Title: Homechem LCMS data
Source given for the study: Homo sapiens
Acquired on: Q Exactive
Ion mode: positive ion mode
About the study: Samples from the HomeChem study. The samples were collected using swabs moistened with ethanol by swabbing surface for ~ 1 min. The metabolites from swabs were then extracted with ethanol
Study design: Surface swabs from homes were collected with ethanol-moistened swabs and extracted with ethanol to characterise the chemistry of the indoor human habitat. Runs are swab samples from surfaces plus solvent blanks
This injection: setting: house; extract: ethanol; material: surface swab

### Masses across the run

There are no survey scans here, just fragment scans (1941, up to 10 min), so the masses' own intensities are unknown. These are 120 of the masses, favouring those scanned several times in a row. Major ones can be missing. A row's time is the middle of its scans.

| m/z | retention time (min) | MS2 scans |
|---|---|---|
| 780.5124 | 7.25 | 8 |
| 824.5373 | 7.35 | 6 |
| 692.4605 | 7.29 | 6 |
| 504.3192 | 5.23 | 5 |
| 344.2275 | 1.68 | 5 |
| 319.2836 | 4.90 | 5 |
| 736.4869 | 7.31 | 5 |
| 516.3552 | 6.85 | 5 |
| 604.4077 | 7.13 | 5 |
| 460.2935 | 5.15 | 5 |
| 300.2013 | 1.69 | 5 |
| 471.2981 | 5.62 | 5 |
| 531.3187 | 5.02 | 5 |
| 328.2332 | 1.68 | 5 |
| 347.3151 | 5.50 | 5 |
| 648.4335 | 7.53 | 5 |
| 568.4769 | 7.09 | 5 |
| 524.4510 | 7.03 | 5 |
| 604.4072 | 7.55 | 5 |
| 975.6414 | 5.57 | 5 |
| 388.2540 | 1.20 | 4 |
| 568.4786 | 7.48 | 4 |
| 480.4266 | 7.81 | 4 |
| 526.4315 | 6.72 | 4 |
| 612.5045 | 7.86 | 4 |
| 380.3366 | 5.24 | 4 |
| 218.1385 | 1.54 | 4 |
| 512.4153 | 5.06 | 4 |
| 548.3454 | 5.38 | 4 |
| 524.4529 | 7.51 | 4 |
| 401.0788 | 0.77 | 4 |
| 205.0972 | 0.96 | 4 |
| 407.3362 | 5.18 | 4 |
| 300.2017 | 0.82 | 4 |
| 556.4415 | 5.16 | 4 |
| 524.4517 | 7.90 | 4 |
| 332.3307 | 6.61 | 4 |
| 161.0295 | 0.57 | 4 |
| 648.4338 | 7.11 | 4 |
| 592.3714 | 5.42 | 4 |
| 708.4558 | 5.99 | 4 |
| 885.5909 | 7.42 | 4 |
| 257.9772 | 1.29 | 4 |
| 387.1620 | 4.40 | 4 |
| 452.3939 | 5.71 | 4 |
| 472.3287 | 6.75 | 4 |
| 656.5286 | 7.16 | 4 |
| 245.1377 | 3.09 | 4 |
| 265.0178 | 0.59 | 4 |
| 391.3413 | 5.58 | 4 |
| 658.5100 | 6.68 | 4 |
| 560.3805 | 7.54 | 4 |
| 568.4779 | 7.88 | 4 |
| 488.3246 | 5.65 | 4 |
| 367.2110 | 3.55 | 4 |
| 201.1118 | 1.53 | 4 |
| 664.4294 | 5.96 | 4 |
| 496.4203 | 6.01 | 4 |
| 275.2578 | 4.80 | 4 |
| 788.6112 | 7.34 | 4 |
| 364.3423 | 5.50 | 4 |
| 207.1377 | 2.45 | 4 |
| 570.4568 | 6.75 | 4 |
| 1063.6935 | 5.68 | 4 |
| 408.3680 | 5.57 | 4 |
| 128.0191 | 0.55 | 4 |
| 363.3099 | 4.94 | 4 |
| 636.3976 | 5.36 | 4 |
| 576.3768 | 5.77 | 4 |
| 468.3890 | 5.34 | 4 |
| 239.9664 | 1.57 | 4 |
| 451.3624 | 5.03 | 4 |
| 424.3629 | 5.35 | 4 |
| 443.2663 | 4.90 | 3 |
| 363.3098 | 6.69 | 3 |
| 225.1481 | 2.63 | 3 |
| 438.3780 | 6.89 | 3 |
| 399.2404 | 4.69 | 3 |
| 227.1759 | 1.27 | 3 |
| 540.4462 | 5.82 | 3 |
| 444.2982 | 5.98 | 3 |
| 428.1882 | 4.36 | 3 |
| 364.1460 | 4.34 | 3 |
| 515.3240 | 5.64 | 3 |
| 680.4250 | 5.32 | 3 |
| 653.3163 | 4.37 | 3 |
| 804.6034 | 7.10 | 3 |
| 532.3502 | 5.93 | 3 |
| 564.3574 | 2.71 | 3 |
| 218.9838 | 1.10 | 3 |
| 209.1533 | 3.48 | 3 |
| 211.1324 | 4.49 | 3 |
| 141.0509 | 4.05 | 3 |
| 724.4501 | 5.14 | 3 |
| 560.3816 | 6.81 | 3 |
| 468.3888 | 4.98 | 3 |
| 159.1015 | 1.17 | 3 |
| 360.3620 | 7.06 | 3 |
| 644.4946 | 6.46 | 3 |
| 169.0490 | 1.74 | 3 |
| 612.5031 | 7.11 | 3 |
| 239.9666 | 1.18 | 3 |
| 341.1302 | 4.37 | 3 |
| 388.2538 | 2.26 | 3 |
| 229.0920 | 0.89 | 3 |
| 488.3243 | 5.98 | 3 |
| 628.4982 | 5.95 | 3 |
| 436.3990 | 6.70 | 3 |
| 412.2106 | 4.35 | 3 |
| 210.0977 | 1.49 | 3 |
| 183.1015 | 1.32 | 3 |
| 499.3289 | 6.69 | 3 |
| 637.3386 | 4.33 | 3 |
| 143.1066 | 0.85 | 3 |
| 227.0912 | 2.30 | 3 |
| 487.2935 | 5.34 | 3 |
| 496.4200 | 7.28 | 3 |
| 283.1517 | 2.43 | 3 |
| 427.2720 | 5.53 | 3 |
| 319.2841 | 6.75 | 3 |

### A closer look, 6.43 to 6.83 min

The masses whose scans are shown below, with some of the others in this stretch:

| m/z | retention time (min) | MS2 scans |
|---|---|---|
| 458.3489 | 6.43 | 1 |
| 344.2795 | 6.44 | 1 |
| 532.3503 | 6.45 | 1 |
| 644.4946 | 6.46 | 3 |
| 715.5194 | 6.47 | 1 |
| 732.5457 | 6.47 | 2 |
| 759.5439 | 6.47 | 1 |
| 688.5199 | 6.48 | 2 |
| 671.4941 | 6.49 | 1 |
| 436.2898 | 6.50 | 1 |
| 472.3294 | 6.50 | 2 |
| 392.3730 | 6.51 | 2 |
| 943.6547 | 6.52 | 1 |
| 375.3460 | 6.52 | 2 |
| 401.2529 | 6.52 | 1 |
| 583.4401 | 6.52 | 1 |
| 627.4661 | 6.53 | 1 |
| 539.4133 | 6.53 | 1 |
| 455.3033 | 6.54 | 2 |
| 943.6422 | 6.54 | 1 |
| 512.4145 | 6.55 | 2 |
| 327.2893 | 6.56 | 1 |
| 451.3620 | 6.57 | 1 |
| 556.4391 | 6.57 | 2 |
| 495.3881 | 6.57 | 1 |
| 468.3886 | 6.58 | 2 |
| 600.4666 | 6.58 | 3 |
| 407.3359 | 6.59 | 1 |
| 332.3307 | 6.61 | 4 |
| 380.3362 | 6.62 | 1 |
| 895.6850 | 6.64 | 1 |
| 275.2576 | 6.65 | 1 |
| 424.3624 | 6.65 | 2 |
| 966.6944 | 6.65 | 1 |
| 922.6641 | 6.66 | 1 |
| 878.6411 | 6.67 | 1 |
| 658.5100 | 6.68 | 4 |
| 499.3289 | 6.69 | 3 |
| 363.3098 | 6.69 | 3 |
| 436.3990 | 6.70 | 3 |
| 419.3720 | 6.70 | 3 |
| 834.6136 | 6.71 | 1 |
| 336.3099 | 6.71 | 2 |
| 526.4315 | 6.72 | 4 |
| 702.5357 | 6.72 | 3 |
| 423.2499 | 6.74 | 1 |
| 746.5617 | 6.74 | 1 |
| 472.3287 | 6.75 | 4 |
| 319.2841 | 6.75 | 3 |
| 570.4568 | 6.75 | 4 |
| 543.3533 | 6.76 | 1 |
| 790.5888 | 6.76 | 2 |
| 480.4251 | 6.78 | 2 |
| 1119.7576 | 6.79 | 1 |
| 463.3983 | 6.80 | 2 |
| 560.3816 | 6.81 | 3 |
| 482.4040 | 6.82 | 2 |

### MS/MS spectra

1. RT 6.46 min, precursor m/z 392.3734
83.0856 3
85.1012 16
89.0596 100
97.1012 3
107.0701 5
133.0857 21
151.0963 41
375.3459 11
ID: Neutral losses: NH3 to 375.3459. Assigned product ions: 375.3459 C22H47O4+, 151.0963 C6H15O4+, 107.0701 C4H11O3+, 85.1012 C6H13+. Likely 2-[2-(2-hexadecoxyethoxy)ethoxy]ethanol, CCCCCCCCCCCCCCCCOCCOCCOCCO or a close isomer (C22H46O4, [M+NH4]+). Confidence 0.71. Likely class: Organooxygen compounds.

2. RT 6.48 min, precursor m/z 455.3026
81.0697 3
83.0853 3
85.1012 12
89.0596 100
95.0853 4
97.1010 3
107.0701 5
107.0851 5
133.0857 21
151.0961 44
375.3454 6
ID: Ion formula C22H47O7S+; adduct and structure open. Another ion of the same compound would help confirm this. Confidence 0.91.

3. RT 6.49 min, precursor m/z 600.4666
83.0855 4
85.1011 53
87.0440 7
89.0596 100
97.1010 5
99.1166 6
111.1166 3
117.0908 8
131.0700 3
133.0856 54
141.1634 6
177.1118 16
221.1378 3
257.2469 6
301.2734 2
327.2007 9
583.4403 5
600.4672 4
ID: Assigned ions: 327.2007 C14H31O8+, 177.1118 C8H17O4+, 89.0596 C4H9O2+, 85.1011 C6H13+. Tentatively CCCCCCCCCCOCC(C)OCC(C)OCCOCCOCCOCCOCCOCCOCCO or a related isomer (C30H62O10, [M+NH4]+). Confidence 0.52.

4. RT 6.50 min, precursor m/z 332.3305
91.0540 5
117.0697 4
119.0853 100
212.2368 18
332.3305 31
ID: Fragments: 212.2368 C14H30N+, 119.0853 C9H11+, 117.0697 C9H9+, 91.0540 C7H7+. Ion formula C23H42N+; adduct and structure open. Confidence 1.00.

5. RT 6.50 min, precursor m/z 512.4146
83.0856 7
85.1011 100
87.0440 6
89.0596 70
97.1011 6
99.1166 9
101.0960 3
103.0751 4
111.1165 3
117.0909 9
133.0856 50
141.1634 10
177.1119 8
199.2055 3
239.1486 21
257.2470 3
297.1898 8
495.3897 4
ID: C26H58NO8+; most likely C26H54O8 as [M+NH4]+. No structure assigned. Confidence 0.97. Likely class: Organooxygen compounds.
Possible structures for C26H54O8 [M+NH4]+ (probability):
- CCCCCCCCCCOCC(C)OCC(C)OCCOCCOCCOCCOCCO (in silico), p=0.19
- Dodecylheptaglycol, CCCCCCCCCCCCOCCOCCOCCOCCOCCOCCOCCO, p=0.03
- not listed, p=0.78

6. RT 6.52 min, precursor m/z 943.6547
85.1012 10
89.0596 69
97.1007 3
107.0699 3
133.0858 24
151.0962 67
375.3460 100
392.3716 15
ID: By mass alone: 151.0962 C6H15O4+, 89.0596 C4H9O2+, 85.1012 C6H13+.

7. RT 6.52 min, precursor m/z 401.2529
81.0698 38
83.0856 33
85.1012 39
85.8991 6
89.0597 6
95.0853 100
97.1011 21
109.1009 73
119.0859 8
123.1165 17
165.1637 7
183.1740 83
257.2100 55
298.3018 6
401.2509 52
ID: Assigned product ions: 257.2100 C15H29O3+, 183.1740 C12H23O+, 109.1009 C8H13+, 95.0853 C7H11+, 85.1012 C6H13+, 81.0698 C6H9+. Level 4: C21H37O7+.

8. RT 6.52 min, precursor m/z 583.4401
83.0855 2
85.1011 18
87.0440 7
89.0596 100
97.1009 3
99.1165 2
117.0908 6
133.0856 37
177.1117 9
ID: Comes out with scan 3, and together they fit one molecule, C30H62O10, as [M+NH4]+ there and [M+H]+ here. From this scan alone: Fragments: 177.1117 C8H17O4+, 89.0596 C4H9O2+, 85.1011 C6H13+. Tentatively Polidocanol, CCCCCCCCCCCCOCCOCCOCCOCCOCCOCCOCCOCCOCCO or a related isomer (C30H62O10, [M+H]+). Confidence 0.60. Likely class: Organooxygen compounds.

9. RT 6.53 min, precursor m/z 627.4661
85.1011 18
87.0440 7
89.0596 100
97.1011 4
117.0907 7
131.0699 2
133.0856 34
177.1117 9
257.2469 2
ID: Ion formula C32H67O11+; adduct and structure open. Confidence 0.99. Likely class: Organooxygen compounds.

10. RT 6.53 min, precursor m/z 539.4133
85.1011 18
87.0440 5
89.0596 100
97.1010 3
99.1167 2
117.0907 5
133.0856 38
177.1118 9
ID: Fragment formulas: 177.1118 C8H17O4+, 89.0596 C4H9O2+, 85.1011 C6H13+. Tentatively Octaethylene glycol monododecyl ether, CCCCCCCCCCCCOCCOCCOCCOCCOCCOCCOCCOCCO or a related isomer (C28H58O9, [M+H]+). Confidence 0.51. Likely class: Organooxygen compounds.
Possible structures for C28H58O9 [M+H]+ (probability):
- Octaethylene glycol monododecyl ether, CCCCCCCCCCCCOCCOCCOCCOCCOCCOCCOCCOCCO, p=0.46
- CC(C)CC(C)CC(CC(C)C)OCCOCCOCCOCCOCCOCCOCCOCCO, p=0.05
- not listed, p=0.49

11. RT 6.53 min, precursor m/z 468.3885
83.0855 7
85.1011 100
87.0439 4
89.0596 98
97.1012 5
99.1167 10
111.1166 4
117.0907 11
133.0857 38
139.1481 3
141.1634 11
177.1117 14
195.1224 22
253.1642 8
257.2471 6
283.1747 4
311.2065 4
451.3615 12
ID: Fragments: 451.3615 C24H51O7+, 195.1224 C8H19O5+, 85.1011 C6H13+. C24H54NO7+; most likely C24H50O7 as [M+NH4]+. No structure assigned. Confidence 0.99. Likely class: Organooxygen compounds.
Possible structures for C24H50O7 [M+NH4]+ (probability):
- CCCCCCCCCCOCC(C)OCC(C)OCCOCCOCCOCCO (in silico), p=0.15
- not listed, p=0.85

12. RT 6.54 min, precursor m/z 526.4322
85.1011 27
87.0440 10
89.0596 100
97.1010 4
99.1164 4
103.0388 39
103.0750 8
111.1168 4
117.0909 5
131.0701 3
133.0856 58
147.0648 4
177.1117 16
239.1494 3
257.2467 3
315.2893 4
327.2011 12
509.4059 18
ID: C27H60NO8+; most likely C27H56O8 as [M+NH4]+. No structure assigned. Confidence 0.93. Likely class: Organooxygen compounds.
Possible structures for C27H56O8 [M+NH4]+ (probability):
- CCCCCCCCCCCCCOCCOCCOCCOCCOCCOCCOCCO, p=0.19
- CCCCCCCCCCCC(C)OCCOCCOCCOCCOCCOCCOCCO (in silico), p=0.10
- not listed, p=0.71

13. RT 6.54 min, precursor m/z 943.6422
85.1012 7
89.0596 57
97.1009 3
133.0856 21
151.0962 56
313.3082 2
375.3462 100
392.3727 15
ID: By mass alone: 151.0962 C6H15O4+, 89.0596 C4H9O2+, 85.1012 C6H13+.

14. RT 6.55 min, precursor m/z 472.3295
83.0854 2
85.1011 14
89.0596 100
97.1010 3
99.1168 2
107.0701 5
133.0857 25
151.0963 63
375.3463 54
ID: Fragment formulas: 151.0963 C6H15O4+, 89.0596 C4H9O2+. Tentatively 2-[2-(2-hexadecoxyethoxy)ethoxy]ethyl hydrogen sulfate, CCCCCCCCCCCCCCCCOCCOCCOCCOS(=O)(=O)O or a related isomer (C22H46O7S, [M+NH4]+). Confidence 0.65. Likely class: Organic sulfuric acids and derivatives.

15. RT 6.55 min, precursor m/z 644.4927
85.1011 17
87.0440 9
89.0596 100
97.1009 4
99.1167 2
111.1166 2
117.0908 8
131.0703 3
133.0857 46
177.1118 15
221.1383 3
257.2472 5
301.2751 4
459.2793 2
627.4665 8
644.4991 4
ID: Peaks explained: 627.4665 C32H67O11+, 177.1118 C8H17O4+, 117.0908 C6H13O2+, 89.0596 C4H9O2+, 87.0440 C4H7O2+, 85.1011 C6H13+. Tentatively CCCCCCCCCCCCOCCOCCOCCOCCOCCOCCOCCOCCOCCOCCO or a related isomer (C32H66O11, [M+NH4]+). Confidence 0.67.

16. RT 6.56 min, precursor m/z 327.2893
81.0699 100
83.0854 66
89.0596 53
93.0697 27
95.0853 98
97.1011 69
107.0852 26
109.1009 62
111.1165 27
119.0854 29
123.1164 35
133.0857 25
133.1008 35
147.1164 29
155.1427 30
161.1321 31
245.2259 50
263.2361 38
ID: Peaks explained: 95.0853 C7H11+, 81.0699 C6H9+. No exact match. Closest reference: FA 18:2 ethyl ester ([M+H]+ 309.2788), shifted by +18.0106 (+H2O). Ion formula C20H39O3+. Probably water added: a hydrated form, or a less dehydrated ion of the same compound; the site is not known. The link is tentative.

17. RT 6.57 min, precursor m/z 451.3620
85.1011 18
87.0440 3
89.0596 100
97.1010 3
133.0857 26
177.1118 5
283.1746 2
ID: Appears at about the same time as scan 11, and the two masses fit one molecule, C24H50O7, as [M+NH4]+ there and [M+H]+ here. The ion is then C24H51O7+.

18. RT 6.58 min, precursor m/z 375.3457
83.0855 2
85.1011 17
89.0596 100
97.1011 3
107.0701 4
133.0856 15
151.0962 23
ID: Comes out with scan 1, and the two masses fit one molecule, C22H46O4, as [M+NH4]+ there and [M+H]+ here. Fragments: 151.0962 C6H15O4+, 107.0701 C4H11O3+, 85.1011 C6H13+. Likely 2-[2-(2-hexadecoxyethoxy)ethoxy]ethanol, CCCCCCCCCCCCCCCCOCCOCCOCCO or a close isomer (C22H46O4, [M+H]+). Confidence 0.71. Likely class: Organooxygen compounds.

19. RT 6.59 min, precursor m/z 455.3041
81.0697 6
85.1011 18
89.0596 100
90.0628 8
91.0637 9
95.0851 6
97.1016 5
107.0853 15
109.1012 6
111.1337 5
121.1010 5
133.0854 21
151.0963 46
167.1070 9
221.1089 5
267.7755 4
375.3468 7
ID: Elutes with scan 14, and together they fit one molecule, C22H46O7S, as [M+NH4]+ there and [M+H]+ here. Without that clue: By mass alone: 151.0963 C6H15O4+, 107.0853 C8H11+, 95.0851 C7H11+, 89.0596 C4H9O2+, 85.1011 C6H13+. Candidate ion formulas, none certain: C22H49O5P2+, score 0.23.

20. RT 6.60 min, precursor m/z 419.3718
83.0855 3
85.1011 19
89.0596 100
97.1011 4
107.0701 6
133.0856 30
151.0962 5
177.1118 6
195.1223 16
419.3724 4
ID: Fragment formulas: 195.1223 C8H19O5+, 151.0962 C6H15O4+, 107.0701 C4H11O3+, 97.1011 C7H13+, 85.1011 C6H13+. Likely 2-[2-[2-(2-hexadecoxyethoxy)ethoxy]ethoxy]ethanol, CCCCCCCCCCCCCCCCOCCOCCOCCOCCO or a close isomer (C24H50O5, [M+H]+). Confidence 0.76. Likely class: Organooxygen compounds.

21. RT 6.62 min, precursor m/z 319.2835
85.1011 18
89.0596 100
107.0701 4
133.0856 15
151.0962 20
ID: Fragment formulas: 151.0962 C6H15O4+, 85.1011 C6H13+. [M+H]+ of Triethylene Glycol Monododecyl Ether (C18H38O4); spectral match. CCCCCCCCCCCCOCCOCCOCCO Branching and double-bond position are not determined by this spectrum.

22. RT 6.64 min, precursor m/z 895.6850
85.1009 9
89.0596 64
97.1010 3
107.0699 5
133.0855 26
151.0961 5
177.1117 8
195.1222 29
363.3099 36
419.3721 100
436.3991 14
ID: By mass alone: 89.0596 C4H9O2+, 85.1009 C6H13+.

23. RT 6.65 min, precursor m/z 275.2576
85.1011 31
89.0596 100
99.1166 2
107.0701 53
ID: Peaks explained: 107.0701 C4H11O3+, 85.1011 C6H13+. C16H35O3+; most likely C16H34O3 as [M+H]+. No structure assigned. Confidence 0.99. Likely class: Organooxygen compounds.
Possible structures for C16H34O3 [M+H]+ (probability):
- 2-(2-dodecoxyethoxy)ethanol, CCCCCCCCCCCCOCCOCCO, p=0.57
- not listed, p=0.43

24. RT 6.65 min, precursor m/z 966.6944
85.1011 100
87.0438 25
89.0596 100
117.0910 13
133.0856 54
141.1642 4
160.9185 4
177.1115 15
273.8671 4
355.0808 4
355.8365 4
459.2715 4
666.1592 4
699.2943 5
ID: Peaks explained: 177.1115 C8H17O4+, 89.0596 C4H9O2+, 87.0438 C4H7O2+, 85.1011 C6H13+. Tentatively CCCCCCCCCCCCCOCCOCCOCCOCCOCCOCCOCCOCCOCCOCCOCCOCCOCCOCCOCCOCCOCCO or a related isomer (C47H96O18, [M+NH4]+). Confidence 0.50.
Possible structures for C47H96O18 [M+NH4]+ (probability):
- CCCCCCCCCCCCCOCCOCCOCCOCCOCCOCCOCCOCCOCCOCCOCCOCCOCCOCCOCCOCCOCCO, p=0.30
- CC(C)CCCCCCCCCCOCCOCCOCCOCCOCCOCCOCCOCCOCCOCCOCCOCCOCCOCCOCCOCCOCCO, p=0.11
- not listed, p=0.59

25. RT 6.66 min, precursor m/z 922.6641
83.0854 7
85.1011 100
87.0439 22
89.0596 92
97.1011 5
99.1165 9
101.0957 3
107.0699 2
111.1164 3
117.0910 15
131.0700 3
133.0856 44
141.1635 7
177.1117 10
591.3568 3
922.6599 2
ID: Assigned ions: 117.0910 C6H13O2+, 89.0596 C4H9O2+, 87.0439 C4H7O2+, 85.1011 C6H13+. C45H96NO17+; most likely C45H92O17 as [M+NH4]+. No structure assigned. Confidence 0.91.
Possible structures for C45H92O17 [M+NH4]+ (probability):
- CCCCCCCCCCOCC(C)OCC(C)OCC(C)OCCOCCOCCOCCOCCOCCOCCOCCOCCOCCOCCOCCOCCO (in silico), p=0.17
- not listed, p=0.83

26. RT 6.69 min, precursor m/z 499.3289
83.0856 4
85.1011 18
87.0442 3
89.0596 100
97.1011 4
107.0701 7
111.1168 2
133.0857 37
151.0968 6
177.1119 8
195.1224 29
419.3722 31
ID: Neutral losses: SO3 to 419.3722. Fragments: 419.3722 C24H51O5+, 195.1224 C8H19O5+, 89.0596 C4H9O2+. Tentatively CCCCCCCCCCCCCCCCOCCOCCOCCOCCOS(=O)(=O)O or a related isomer (C24H50O8S, [M+H]+). Confidence 0.55. Likely class: Organic sulfuric acids and derivatives.

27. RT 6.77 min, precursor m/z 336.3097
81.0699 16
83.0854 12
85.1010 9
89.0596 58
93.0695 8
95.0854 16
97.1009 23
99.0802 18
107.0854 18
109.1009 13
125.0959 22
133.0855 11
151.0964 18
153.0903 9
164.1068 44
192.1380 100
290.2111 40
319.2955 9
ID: Elutes with scan 21, and the two masses fit one molecule, C18H38O4, as [M+H]+ there and [M+NH4]+ here. Going by this scan only: By mass alone: 125.0959 C8H13O+, 107.0854 C8H11+, 99.0802 C6H11O+, 97.1009 C7H13+, 89.0596 C4H9O2+.

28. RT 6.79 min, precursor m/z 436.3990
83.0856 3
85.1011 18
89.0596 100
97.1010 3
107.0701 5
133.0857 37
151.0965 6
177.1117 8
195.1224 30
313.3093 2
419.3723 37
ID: Elutes with scan 20, and together they fit one molecule, C24H50O5, as [M+H]+ there and [M+NH4]+ here. Neutral losses: NH3 to 419.3723. Likely 2-[2-[2-(2-hexadecoxyethoxy)ethoxy]ethoxy]ethanol, CCCCCCCCCCCCCCCCOCCOCCOCCOCCO or a close isomer (C24H50O5, [M+NH4]+). Confidence 0.73.

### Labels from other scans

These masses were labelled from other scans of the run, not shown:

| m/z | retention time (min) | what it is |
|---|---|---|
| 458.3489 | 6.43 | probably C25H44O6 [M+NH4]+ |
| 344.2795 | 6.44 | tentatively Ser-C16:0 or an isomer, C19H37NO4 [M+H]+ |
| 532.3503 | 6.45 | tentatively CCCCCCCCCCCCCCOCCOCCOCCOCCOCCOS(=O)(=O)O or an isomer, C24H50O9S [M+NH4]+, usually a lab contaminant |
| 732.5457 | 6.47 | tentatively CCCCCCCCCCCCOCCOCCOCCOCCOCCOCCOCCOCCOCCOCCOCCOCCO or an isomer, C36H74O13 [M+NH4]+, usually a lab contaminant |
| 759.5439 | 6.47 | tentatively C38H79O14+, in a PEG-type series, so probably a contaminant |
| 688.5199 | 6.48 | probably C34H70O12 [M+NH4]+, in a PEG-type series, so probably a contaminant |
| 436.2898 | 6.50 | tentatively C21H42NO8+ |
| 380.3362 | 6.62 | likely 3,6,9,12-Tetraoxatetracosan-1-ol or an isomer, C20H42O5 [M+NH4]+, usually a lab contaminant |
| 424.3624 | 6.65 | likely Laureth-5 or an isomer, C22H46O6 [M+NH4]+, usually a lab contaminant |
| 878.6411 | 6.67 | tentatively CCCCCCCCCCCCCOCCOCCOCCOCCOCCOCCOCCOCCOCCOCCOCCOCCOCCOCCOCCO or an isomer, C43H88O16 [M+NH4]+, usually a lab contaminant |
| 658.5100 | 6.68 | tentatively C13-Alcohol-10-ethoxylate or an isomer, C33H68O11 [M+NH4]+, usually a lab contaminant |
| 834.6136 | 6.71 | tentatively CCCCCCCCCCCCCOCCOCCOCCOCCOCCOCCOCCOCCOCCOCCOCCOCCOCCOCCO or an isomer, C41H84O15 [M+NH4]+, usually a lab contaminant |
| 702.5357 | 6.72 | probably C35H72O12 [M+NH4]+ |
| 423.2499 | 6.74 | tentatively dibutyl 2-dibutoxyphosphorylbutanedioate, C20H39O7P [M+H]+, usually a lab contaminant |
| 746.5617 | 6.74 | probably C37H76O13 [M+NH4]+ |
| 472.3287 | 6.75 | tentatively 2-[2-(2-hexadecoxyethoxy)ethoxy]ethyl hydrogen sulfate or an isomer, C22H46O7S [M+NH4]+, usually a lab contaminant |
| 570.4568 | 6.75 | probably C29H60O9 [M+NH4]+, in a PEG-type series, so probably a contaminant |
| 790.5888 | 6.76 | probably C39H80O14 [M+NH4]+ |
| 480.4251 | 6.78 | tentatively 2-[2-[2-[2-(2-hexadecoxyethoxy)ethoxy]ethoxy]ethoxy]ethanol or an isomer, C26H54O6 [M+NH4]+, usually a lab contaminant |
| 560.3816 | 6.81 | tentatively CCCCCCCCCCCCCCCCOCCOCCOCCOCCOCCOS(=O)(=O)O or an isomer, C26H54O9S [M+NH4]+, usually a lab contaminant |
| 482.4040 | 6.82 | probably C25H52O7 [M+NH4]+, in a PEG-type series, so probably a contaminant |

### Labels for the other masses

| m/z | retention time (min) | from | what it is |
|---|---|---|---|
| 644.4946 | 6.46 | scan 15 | tentatively CCCCCCCCCCCCOCCOCCOCCOCCOCCOCCOCCOCCOCCOCCO or an isomer, C32H66O11 [M+NH4]+, usually a lab contaminant |
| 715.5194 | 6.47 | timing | probably [M+H]+ of the molecule that gives 732.5457 (C36H74O13), usually a lab contaminant |
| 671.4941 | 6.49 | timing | probably [M+H]+ of the molecule that gives 688.5199 (C34H70O12), in a PEG-type series, so probably a contaminant |
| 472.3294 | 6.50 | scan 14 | tentatively 2-[2-(2-hexadecoxyethoxy)ethoxy]ethyl hydrogen sulfate or an isomer, C22H46O7S [M+NH4]+, usually a lab contaminant |
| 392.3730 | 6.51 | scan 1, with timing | probably [M+NH4]+ of the molecule that gives 375.3460 (likely 2-[2-(2-hexadecoxyethoxy)ethoxy]ethanol or an isomer), usually a lab contaminant |
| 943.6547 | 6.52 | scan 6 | unknown |
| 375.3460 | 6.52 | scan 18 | likely 2-[2-(2-hexadecoxyethoxy)ethoxy]ethanol or an isomer, C22H46O4 [M+H]+, usually a lab contaminant |
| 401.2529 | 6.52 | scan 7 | C21H37O7+ |
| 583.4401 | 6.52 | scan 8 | tentatively Polidocanol or an isomer, C30H62O10 [M+H]+, usually a lab contaminant |
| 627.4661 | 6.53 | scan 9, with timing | probably [M+H]+ of the molecule that gives 644.4946 (tentatively CCCCCCCCCCCCOCCOCCOCCOCCOCCOCCOCCOCCOCCOCCO or an isomer), usually a lab contaminant |
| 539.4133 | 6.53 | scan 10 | tentatively Octaethylene glycol monododecyl ether or an isomer, C28H58O9 [M+H]+, usually a lab contaminant |
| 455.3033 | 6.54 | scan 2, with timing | probably [M+H]+ of the molecule that gives 472.3294 (C22H46O7S), usually a lab contaminant |
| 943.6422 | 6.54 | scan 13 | unknown |
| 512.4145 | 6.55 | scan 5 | probably C26H54O8 [M+NH4]+, in a PEG-type series, so probably a contaminant |
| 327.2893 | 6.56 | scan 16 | C20H39O3+ |
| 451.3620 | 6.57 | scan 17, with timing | probably [M+H]+ of the molecule that gives 468.3886 (C24H50O7), in a PEG-type series, so probably a contaminant |
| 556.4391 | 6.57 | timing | probably [M+NH4]+ of the molecule that gives 539.4133 (tentatively Octaethylene glycol monododecyl ether or an isomer), usually a lab contaminant |
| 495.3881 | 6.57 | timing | probably [M+H]+ of the molecule that gives 512.4145 (C26H54O8), in a PEG-type series, so probably a contaminant |
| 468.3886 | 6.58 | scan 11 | probably C24H50O7 [M+NH4]+, in a PEG-type series, so probably a contaminant |
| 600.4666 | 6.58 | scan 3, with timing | tentatively CCCCCCCCCCOCC(C)OCC(C)OCCOCCOCCOCCOCCOCCOCCO or an isomer, C30H62O10 [M+NH4]+, usually a lab contaminant, though it may just be [M+NH4]+ of the molecule that gives 583.4401 (tentatively Polidocanol or an isomer), usually a lab contaminant |
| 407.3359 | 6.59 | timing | probably [M+H]+ of the molecule that gives 424.3624 (likely Laureth-5 or an isomer), usually a lab contaminant |
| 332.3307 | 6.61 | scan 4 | C23H42N+ |
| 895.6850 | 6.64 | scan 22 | unknown |
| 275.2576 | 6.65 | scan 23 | probably C16H34O3 [M+H]+, in a PEG-type series, so probably a contaminant |
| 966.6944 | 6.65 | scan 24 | tentatively CCCCCCCCCCCCCOCCOCCOCCOCCOCCOCCOCCOCCOCCOCCOCCOCCOCCOCCOCCOCCOCCO or an isomer, C47H96O18 [M+NH4]+, usually a lab contaminant |
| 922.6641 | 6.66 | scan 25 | probably C45H92O17 [M+NH4]+ |
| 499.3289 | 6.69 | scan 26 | tentatively CCCCCCCCCCCCCCCCOCCOCCOCCOCCOS(=O)(=O)O or an isomer, C24H50O8S [M+H]+, usually a lab contaminant |
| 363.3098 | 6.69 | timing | probably [M+H]+ of the molecule that gives 380.3362 (likely 3,6,9,12-Tetraoxatetracosan-1-ol or an isomer), usually a lab contaminant |
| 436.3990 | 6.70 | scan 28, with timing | probably [M+NH4]+ of the molecule that gives 419.3720 (C24H50O5), usually a lab contaminant |
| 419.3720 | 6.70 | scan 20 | likely 2-[2-[2-(2-hexadecoxyethoxy)ethoxy]ethoxy]ethanol or an isomer, C24H50O5 [M+H]+, usually a lab contaminant |
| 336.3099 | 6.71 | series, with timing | probably [M+NH4]+ of the molecule that gives 319.2841 (putatively Triethylene Glycol Monododecyl Ether or an isomer), usually a lab contaminant |
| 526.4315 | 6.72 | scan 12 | probably C27H56O8 [M+NH4]+, in a PEG-type series, so probably a contaminant |
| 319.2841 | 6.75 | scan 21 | putatively Triethylene Glycol Monododecyl Ether or an isomer, C18H38O4 [M+H]+, usually a lab contaminant |
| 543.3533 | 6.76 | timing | probably [M+H]+ of the molecule that gives 560.3816 (tentatively CCCCCCCCCCCCCCCCOCCOCCOCCOCCOCCOS(=O)(=O)O or an isomer), usually a lab contaminant |
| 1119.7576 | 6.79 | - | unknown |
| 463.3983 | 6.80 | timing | probably [M+H]+ of the molecule that gives 480.4251 (C26H54O6), usually a lab contaminant |

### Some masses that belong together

- At 6.46 min, 2 masses probably come from one molecule, tentatively CCCCCCCCCCCCOCCOCCOCCOCCOCCOCCOCCOCCOCCOCCO or an isomer (C32H66O11), usually a lab contaminant: 644.4946 [M+NH4]+ and 627.4661 [M+H]+.
- At 6.47 min, 2 masses probably come from one molecule, tentatively CCCCCCCCCCCCOCCOCCOCCOCCOCCOCCOCCOCCOCCOCCOCCOCCO or an isomer (C36H74O13), usually a lab contaminant: 732.5457 [M+NH4]+ and 715.5194 [M+H]+.
- At 6.48 min, 2 masses probably come from one molecule, C34H70O12, in a PEG-type series, so probably a contaminant: 688.5199 [M+NH4]+ and 671.4941 [M+H]+.
- At 6.50 min, 2 masses probably come from one molecule, tentatively 2-[2-(2-hexadecoxyethoxy)ethoxy]ethyl hydrogen sulfate or an isomer (C22H46O7S), usually a lab contaminant: 472.3294 [M+NH4]+ and 455.3033 [M+H]+.
- At 6.52 min, 2 masses probably come from one molecule, likely 2-[2-(2-hexadecoxyethoxy)ethoxy]ethanol or an isomer (C22H46O4), usually a lab contaminant: 375.3460 [M+H]+ and 392.3730 [M+NH4]+.
- At 6.53 min, 2 masses probably come from one molecule, tentatively Octaethylene glycol monododecyl ether or an isomer (C28H58O9), usually a lab contaminant: 539.4133 [M+H]+ and 556.4391 [M+NH4]+.
- At 6.55 min, 2 masses probably come from one molecule, C26H54O8, in a PEG-type series, so probably a contaminant: 512.4145 [M+NH4]+ and 495.3881 [M+H]+.
- At 6.58 min, 2 masses probably come from one molecule, C24H50O7, in a PEG-type series, so probably a contaminant: 468.3886 [M+NH4]+ and 451.3620 [M+H]+.
- At 6.62 min, 2 masses probably come from one molecule, likely 3,6,9,12-Tetraoxatetracosan-1-ol or an isomer (C20H42O5), usually a lab contaminant: 380.3362 [M+NH4]+ and 363.3098 [M+H]+.
- At 6.65 min, 2 masses probably come from one molecule, likely Laureth-5 or an isomer (C22H46O6), usually a lab contaminant: 424.3624 [M+NH4]+ and 407.3359 [M+H]+.
- At 6.70 min, 2 masses probably come from one molecule, likely 2-[2-[2-(2-hexadecoxyethoxy)ethoxy]ethoxy]ethanol or an isomer (C24H50O5), usually a lab contaminant: 419.3720 [M+H]+ and 436.3990 [M+NH4]+.
- At 6.75 min, 2 masses probably come from one molecule, putatively Triethylene Glycol Monododecyl Ether or an isomer (C18H38O4), usually a lab contaminant: 319.2841 [M+H]+ and 336.3099 [M+NH4]+.
- At 6.78 min, 2 masses probably come from one molecule, tentatively 2-[2-[2-[2-(2-hexadecoxyethoxy)ethoxy]ethoxy]ethoxy]ethanol or an isomer (C26H54O6), usually a lab contaminant: 480.4251 [M+NH4]+ and 463.3983 [M+H]+.
- At 6.81 min, 2 masses probably come from one molecule, tentatively CCCCCCCCCCCCCCCCOCCOCCOCCOCCOCCOS(=O)(=O)O or an isomer (C26H54O9S), usually a lab contaminant: 560.3816 [M+NH4]+ and 543.3533 [M+H]+.